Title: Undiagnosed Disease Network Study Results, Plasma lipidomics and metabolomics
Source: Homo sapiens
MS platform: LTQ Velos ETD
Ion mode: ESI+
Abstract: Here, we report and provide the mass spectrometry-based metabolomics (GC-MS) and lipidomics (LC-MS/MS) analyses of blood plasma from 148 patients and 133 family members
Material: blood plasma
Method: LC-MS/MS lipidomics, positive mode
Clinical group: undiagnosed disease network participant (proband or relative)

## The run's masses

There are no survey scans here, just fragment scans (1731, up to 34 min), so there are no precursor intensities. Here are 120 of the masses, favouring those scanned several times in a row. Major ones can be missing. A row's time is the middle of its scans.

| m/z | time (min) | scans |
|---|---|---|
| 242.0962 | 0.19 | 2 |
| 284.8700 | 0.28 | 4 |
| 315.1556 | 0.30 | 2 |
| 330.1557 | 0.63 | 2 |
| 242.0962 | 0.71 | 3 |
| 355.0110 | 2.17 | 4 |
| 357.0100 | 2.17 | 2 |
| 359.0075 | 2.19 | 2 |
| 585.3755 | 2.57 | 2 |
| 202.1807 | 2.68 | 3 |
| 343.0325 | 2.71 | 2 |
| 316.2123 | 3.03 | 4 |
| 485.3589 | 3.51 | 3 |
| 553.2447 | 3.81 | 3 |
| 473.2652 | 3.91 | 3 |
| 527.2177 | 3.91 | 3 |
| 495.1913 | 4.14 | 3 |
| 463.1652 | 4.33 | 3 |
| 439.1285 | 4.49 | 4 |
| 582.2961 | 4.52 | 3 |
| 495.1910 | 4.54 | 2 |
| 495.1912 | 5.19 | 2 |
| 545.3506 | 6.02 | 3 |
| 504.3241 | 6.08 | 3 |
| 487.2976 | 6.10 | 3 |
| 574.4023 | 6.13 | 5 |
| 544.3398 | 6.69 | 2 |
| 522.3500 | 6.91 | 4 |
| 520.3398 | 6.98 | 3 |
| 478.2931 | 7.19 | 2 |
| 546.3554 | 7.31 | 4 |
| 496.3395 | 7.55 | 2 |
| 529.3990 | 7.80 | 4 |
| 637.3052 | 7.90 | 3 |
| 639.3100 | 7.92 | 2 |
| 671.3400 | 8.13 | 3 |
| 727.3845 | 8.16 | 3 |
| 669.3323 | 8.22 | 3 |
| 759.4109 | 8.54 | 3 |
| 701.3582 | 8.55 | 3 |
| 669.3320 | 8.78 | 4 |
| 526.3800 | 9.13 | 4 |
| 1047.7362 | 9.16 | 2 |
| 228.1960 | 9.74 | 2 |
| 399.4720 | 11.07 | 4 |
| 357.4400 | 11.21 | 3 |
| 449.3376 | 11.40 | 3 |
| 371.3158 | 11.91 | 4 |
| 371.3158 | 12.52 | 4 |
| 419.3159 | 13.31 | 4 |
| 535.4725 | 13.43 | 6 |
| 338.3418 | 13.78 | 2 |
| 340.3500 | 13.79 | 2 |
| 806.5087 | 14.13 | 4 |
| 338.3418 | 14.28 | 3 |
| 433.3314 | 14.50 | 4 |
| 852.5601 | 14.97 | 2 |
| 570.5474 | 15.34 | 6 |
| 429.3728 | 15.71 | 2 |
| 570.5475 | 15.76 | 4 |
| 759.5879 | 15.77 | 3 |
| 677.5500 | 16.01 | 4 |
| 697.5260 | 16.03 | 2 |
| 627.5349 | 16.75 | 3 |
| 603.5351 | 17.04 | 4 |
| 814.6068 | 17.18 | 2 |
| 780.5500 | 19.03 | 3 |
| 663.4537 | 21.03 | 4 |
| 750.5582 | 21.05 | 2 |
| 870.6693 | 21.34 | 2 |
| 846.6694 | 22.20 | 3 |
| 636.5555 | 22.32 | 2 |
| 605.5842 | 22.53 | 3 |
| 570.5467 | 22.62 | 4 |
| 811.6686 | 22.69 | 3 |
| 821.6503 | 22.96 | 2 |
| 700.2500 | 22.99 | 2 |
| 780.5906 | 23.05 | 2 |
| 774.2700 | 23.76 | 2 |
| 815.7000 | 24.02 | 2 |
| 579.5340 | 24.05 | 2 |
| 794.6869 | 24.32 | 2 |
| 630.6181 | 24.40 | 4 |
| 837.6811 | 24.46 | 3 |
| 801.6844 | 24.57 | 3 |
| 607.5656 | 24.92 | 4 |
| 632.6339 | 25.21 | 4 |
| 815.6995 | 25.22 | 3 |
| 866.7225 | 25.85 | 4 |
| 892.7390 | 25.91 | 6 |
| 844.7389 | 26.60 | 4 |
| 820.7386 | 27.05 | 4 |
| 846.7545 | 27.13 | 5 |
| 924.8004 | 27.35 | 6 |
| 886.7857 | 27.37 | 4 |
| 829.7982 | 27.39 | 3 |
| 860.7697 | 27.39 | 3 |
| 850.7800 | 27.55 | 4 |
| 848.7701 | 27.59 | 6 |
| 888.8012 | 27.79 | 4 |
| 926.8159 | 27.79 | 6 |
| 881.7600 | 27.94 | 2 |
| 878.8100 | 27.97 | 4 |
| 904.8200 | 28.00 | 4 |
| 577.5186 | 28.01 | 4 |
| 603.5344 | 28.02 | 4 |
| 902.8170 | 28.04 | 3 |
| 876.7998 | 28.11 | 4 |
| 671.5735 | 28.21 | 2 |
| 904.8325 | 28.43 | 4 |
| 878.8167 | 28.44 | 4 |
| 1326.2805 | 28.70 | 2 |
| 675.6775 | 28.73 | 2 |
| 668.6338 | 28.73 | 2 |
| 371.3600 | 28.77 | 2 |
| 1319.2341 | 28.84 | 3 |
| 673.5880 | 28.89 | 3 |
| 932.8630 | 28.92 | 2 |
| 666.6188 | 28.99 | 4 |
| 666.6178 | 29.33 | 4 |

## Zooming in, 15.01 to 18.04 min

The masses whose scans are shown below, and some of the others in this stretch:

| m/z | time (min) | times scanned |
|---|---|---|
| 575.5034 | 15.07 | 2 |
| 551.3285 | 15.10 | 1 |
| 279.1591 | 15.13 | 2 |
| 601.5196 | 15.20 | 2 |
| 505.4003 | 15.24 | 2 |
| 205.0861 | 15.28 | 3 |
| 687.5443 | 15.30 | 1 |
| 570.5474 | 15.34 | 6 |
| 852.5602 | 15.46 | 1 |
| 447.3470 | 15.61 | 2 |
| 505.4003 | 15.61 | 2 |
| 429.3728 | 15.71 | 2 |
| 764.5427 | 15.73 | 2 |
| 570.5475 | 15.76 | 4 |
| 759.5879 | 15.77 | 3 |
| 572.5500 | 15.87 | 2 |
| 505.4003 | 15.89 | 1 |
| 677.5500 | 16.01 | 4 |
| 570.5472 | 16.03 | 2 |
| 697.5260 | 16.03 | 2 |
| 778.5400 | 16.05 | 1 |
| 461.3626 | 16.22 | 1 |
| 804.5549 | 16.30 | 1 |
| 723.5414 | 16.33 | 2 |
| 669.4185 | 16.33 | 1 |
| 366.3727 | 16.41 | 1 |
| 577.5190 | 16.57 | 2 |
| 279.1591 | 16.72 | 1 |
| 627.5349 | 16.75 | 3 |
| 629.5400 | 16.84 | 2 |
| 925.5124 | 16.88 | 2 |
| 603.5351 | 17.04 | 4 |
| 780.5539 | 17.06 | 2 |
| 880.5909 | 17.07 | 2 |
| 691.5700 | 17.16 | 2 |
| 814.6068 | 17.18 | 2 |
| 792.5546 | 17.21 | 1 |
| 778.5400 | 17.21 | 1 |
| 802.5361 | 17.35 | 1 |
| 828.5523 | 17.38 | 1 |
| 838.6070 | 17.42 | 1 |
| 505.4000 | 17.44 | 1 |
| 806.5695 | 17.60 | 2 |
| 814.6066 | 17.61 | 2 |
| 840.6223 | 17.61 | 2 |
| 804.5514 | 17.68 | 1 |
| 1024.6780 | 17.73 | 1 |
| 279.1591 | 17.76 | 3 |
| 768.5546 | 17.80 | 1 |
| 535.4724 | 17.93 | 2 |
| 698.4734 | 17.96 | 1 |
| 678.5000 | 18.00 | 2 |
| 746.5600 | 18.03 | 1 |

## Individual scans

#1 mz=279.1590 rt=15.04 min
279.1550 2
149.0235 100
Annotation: Ion C16H23O4+, likely [M+H]+ of C16H22O4; structure open. Estimated probability 0.87. Likely class: Benzene and substituted derivatives.
Peak formulas, by exact mass:
149.0235 C8H5O3+
Chance of each structure for C16H22O4 [M+H]+:
Dibutyl phthalate, CCCCOC(=O)c1ccccc1C(=O)OCCCC 32%
Diisobutyl phthalate, CC(C)COC(=O)c1ccccc1C(=O)OCC(C)C 5%
Octyl hydrogen phthalate, CCCCCCCCOC(=O)c1ccccc1C(=O)O 4%
something else 59%

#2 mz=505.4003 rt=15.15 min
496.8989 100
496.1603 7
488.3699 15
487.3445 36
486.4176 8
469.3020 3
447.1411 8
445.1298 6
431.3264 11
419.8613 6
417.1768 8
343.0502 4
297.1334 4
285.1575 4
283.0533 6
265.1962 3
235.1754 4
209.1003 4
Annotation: Best ion formula, uncertain: C30H53N2O4+. A better scan would help confirm this. Some main peaks are unassigned, so the spectrum may be mixed.

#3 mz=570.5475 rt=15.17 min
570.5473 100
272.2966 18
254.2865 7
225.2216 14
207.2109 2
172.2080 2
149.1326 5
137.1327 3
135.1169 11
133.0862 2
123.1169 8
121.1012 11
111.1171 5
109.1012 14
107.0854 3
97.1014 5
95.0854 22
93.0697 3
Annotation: Small ions: 149.1326 C11H17+, 137.1327 C10H17+, 135.1169 C10H15+, 133.0862 C6H13O3+, 123.1169 C9H15+, 121.1012 C9H13+, 111.1171 C8H15+, 109.1012 C8H13+, 107.0854 C8H11+, 97.1014 C7H13+, 95.0854 C7H11+, 93.0697 C7H9+.

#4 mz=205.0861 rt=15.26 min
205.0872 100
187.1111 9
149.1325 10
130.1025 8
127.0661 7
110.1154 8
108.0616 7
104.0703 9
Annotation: Best ion formula, uncertain: C12H13O3+. A better scan would help confirm this.

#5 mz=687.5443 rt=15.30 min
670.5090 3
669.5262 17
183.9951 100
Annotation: Ion formula C38H76N2O6P+; adduct and structure open. A better scan would help confirm this.

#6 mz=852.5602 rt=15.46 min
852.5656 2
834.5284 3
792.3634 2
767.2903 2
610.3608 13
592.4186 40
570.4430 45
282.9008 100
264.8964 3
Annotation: Best ion formula, uncertain: C43H83NO13P+. This ion alone may not settle the call. Some main peaks are unassigned, so the spectrum may be mixed.

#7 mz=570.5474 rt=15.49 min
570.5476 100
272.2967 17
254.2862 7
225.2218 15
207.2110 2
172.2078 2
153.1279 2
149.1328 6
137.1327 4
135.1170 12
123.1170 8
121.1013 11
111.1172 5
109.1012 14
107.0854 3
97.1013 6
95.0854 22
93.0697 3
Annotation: Small ions: 153.1279 C10H17O+, 149.1328 C11H17+, 137.1327 C10H17+, 135.1170 C10H15+, 123.1170 C9H15+, 121.1013 C9H13+, 111.1172 C8H15+, 109.1012 C8H13+, 107.0854 C8H11+, 97.1013 C7H13+, 95.0854 C7H11+, 93.0697 C7H9+.

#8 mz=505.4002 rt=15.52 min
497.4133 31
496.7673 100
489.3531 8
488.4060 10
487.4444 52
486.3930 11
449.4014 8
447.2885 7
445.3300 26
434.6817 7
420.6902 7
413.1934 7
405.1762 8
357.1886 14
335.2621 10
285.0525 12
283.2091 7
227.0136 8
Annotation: Best ion formula, uncertain: C30H53N2O4+. A better scan would help confirm this. Some main peaks are unassigned, so the spectrum may be mixed.

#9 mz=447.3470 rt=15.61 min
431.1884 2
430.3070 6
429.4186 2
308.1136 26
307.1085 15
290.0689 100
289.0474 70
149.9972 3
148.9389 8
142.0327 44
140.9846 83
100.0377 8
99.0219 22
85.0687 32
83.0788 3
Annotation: Best ion formula, uncertain: C28H47O4+. A better scan would help confirm this. Some main peaks are unassigned, so the spectrum may be mixed.

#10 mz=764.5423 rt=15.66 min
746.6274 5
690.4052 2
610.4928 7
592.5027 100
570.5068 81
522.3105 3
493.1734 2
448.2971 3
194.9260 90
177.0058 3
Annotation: Best ion formula, uncertain: C40H79NO10P+. A better scan would help confirm this.

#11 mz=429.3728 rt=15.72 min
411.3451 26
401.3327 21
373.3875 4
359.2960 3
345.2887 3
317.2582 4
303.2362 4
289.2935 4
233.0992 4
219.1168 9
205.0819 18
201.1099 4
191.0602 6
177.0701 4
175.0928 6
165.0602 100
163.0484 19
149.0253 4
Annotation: Ion formula C29H49O2+; adduct and structure open. A better scan would help confirm this. Some main peaks are unassigned, so the spectrum may be mixed.

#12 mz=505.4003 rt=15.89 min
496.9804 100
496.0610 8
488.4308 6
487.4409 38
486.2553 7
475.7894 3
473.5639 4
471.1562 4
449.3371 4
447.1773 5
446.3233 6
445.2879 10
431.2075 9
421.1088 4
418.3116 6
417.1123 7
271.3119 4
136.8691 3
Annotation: Best ion formula, uncertain: C30H53N2O4+. A better scan would help confirm this. Some main peaks are unassigned, so the spectrum may be mixed.

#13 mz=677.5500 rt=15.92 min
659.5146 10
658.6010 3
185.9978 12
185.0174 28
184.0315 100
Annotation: Likely inorganic or metal-containing ion. A better scan would help confirm this. Estimated probability 0.78.

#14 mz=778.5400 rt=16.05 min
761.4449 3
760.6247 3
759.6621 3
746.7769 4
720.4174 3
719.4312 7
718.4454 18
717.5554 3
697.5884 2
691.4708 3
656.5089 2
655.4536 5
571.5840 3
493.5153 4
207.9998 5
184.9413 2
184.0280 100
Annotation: Best ion formula, uncertain: C44H77NO8P+. A better scan would help confirm this. Estimated probability 0.70.
Peak formulas, by exact mass:
184.0280 C8H9O3P+•
207.9998 C5H7NO6P+

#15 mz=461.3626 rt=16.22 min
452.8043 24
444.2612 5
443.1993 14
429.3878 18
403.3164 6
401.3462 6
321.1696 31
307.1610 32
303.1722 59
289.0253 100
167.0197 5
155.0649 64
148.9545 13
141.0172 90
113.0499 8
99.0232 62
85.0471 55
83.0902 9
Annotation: Best ion formula, uncertain: C29H49O4+. A better scan would help confirm this. Some main peaks are unassigned, so the spectrum may be mixed.

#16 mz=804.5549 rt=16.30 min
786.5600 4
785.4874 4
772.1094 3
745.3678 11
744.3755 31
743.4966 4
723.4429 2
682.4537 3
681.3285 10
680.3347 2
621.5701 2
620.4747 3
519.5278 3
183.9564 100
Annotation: Best ion formula, uncertain: C46H79NO8P+. A better scan would help confirm this. Estimated probability 0.83.

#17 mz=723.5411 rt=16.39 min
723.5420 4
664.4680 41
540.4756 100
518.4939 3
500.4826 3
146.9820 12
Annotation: A weak lead: SM 34:2;O2, C39H77N2O6P, [M+Na]+. Estimated probability 0.55.
Peak formulas, by exact mass:
146.9820 C2H5NaO4P+
540.4756 C34H63NNaO2+
664.4680 C36H68NNaO6P+ (C3H9N lost)
723.5420 C39H77N2NaO6P+ (precursor)

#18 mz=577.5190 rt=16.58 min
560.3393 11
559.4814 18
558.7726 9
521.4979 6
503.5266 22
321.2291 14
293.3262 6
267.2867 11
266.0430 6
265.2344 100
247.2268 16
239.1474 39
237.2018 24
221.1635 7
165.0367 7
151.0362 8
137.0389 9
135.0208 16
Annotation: Ion formula C37H69O4+; adduct and structure open. A better scan would help confirm this. Some main peaks are unassigned, so the spectrum may be mixed.

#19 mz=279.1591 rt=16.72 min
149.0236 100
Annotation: Ion C16H23O4+, likely [M+H]+ of C16H22O4; structure open. Estimated probability 0.88. Likely class: Benzene and substituted derivatives.
Peak formulas, by exact mass:
149.0236 C8H5O3+
Chance of each structure for C16H22O4 [M+H]+:
Diisobutyl phthalate, CC(C)COC(=O)c1ccccc1C(=O)OCC(C)C 29%
Dibutyl phthalate, CCCCOC(=O)c1ccccc1C(=O)OCCCC 8%
Octyl hydrogen phthalate, CCCCCCCCOC(=O)c1ccccc1C(=O)O 7%
something else 56%

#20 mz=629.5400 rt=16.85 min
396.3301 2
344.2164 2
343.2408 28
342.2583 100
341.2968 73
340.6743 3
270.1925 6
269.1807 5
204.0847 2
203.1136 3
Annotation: Best ion formula, uncertain: C41H71O4+. What was isolated is the M+2 isotope of that ion.

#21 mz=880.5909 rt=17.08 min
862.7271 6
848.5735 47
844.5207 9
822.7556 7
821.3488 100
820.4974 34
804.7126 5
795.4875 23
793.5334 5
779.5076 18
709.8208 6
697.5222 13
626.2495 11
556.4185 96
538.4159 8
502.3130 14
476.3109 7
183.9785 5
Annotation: Best ion formula, uncertain: C45H87NO13P+.

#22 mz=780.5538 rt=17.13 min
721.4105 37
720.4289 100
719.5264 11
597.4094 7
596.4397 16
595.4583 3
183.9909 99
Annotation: Best ion formula, uncertain: C44H79NO8P+. Some main peaks are unassigned, so the spectrum may be mixed.

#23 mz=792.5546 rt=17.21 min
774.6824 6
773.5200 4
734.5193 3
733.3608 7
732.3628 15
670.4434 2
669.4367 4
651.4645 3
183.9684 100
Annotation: Best ion formula, uncertain: C45H79NO8P+. A better scan would help confirm this. Some main peaks are unassigned, so the spectrum may be mixed.

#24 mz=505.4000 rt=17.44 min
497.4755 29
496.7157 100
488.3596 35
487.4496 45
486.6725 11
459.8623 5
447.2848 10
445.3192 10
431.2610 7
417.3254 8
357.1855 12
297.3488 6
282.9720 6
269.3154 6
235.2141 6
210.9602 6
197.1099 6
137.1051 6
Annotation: Best ion formula, uncertain: C30H53N2O4+. A better scan would help confirm this. Some main peaks are unassigned, so the spectrum may be mixed.

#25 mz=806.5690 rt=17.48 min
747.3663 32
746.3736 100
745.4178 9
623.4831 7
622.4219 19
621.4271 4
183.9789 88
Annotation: Best ion formula, uncertain: C46H81NO8P+. Some main peaks are unassigned, so the spectrum may be mixed.

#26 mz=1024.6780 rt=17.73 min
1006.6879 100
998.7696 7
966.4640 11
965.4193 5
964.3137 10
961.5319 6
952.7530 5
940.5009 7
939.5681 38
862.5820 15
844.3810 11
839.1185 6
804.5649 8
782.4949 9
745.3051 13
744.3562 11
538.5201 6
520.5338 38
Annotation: Best ion formula, uncertain: C52H98NO18+. Some main peaks are unassigned, so the spectrum may be mixed.

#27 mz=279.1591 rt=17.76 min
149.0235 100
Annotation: Ion C16H23O4+, likely [M+H]+ of C16H22O4; structure open. Estimated probability 0.87. Likely class: Benzene and substituted derivatives.
Peak formulas, by exact mass:
149.0235 C8H5O3+
Chance of each structure for C16H22O4 [M+H]+:
Dibutyl phthalate, CCCCOC(=O)c1ccccc1C(=O)OCCCC 32%
Octyl hydrogen phthalate, CCCCCCCCOC(=O)c1ccccc1C(=O)O 7%
Diisobutyl phthalate, CC(C)COC(=O)c1ccccc1C(=O)OCC(C)C 7%
something else 54%

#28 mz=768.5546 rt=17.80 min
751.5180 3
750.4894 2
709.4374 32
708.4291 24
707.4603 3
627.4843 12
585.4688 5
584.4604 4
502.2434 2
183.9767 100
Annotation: Best ion formula, uncertain: C43H79NO8P+. A better scan would help confirm this. Estimated probability 0.73.
Peak formulas, by exact mass:
585.4688 C41H61O2+

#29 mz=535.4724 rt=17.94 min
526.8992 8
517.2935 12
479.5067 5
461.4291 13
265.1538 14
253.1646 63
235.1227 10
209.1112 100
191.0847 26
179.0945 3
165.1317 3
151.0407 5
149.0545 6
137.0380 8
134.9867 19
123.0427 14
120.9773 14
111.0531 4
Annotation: Ion formula C34H63O4+; adduct and structure open. A better scan would help confirm this. Some main peaks are unassigned, so the spectrum may be mixed.

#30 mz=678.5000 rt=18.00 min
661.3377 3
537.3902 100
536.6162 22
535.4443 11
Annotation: Best ion formula, uncertain: C44H69ClNO2+. A better scan would help confirm this.

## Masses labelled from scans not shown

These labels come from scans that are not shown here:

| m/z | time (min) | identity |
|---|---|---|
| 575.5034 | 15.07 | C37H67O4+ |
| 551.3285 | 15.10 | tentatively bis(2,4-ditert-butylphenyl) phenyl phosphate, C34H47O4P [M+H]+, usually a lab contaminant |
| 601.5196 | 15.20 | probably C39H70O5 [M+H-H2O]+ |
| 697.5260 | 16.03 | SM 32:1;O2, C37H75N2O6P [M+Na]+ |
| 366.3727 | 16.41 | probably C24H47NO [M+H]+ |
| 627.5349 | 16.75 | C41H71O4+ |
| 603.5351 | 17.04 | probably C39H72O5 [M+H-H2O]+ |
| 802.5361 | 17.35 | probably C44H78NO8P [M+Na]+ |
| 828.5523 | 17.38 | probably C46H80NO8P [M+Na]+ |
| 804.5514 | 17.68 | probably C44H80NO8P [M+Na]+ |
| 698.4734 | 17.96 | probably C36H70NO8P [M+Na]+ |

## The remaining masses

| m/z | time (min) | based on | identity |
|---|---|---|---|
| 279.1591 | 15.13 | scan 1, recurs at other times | probably C16H22O4 [M+H]+ (perhaps background, or a peak's tail) |
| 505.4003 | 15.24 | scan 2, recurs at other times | tentatively C30H53N2O4+ (the spectrum may be mixed) (perhaps background, or a peak's tail) |
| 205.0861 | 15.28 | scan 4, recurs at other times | tentatively C12H13O3+ (perhaps background, or a peak's tail) |
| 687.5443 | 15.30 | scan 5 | probably C38H76N2O6P+ |
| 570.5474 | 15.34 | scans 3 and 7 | unassigned |
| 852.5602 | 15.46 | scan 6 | tentatively C43H83NO13P+ (the spectrum may be mixed) |
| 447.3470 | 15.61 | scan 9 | tentatively C28H47O4+ (the spectrum may be mixed) |
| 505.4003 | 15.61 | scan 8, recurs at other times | tentatively C30H53N2O4+ (the spectrum may be mixed) (perhaps background, or a peak's tail) |
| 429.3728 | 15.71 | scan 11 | probably C29H49O2+ (the spectrum may be mixed) |
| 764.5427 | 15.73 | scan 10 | tentatively C40H79NO10P+ |
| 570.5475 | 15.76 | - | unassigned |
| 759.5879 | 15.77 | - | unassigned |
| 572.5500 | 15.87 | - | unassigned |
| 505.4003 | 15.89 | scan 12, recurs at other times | tentatively C30H53N2O4+ (the spectrum may be mixed) (perhaps background, or a peak's tail) |
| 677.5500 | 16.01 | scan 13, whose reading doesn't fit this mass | unassigned |
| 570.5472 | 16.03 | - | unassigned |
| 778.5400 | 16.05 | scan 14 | tentatively C44H77NO8P+ |
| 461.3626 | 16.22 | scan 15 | tentatively C29H49O4+ (the spectrum may be mixed) |
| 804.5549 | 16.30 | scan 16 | tentatively C46H79NO8P+ |
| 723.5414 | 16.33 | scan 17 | tentatively SM 34:2;O2, C39H77N2O6P [M+Na]+ |
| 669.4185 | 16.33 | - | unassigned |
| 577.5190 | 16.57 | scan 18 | probably C37H69O4+ (the spectrum may be mixed) |
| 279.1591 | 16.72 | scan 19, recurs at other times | probably C16H22O4 [M+H]+ (perhaps background, or a peak's tail) |
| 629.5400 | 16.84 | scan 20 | perhaps an isotope peak of C41H71O4+ |
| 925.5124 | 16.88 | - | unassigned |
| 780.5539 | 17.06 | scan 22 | tentatively C44H79NO8P+ (the spectrum may be mixed) |
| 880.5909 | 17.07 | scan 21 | tentatively C45H87NO13P+ |
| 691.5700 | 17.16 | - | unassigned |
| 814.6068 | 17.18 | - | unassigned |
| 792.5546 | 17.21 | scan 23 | tentatively C45H79NO8P+ (the spectrum may be mixed) |
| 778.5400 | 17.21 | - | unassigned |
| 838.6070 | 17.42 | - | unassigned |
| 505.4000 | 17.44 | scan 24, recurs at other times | tentatively C30H53N2O4+ (the spectrum may be mixed) (perhaps background, or a peak's tail) |
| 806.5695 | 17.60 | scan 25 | tentatively C46H81NO8P+ (the spectrum may be mixed) |
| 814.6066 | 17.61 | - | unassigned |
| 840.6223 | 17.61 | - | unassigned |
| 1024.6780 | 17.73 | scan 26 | tentatively C52H98NO18+ (the spectrum may be mixed) |
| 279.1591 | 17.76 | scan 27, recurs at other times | probably C16H22O4 [M+H]+ (perhaps background, or a peak's tail) |
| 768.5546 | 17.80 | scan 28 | tentatively C43H79NO8P+ |
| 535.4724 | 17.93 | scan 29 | probably C34H63O4+ (the spectrum may be mixed) |
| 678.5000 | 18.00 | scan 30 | tentatively C44H69ClNO2+ |
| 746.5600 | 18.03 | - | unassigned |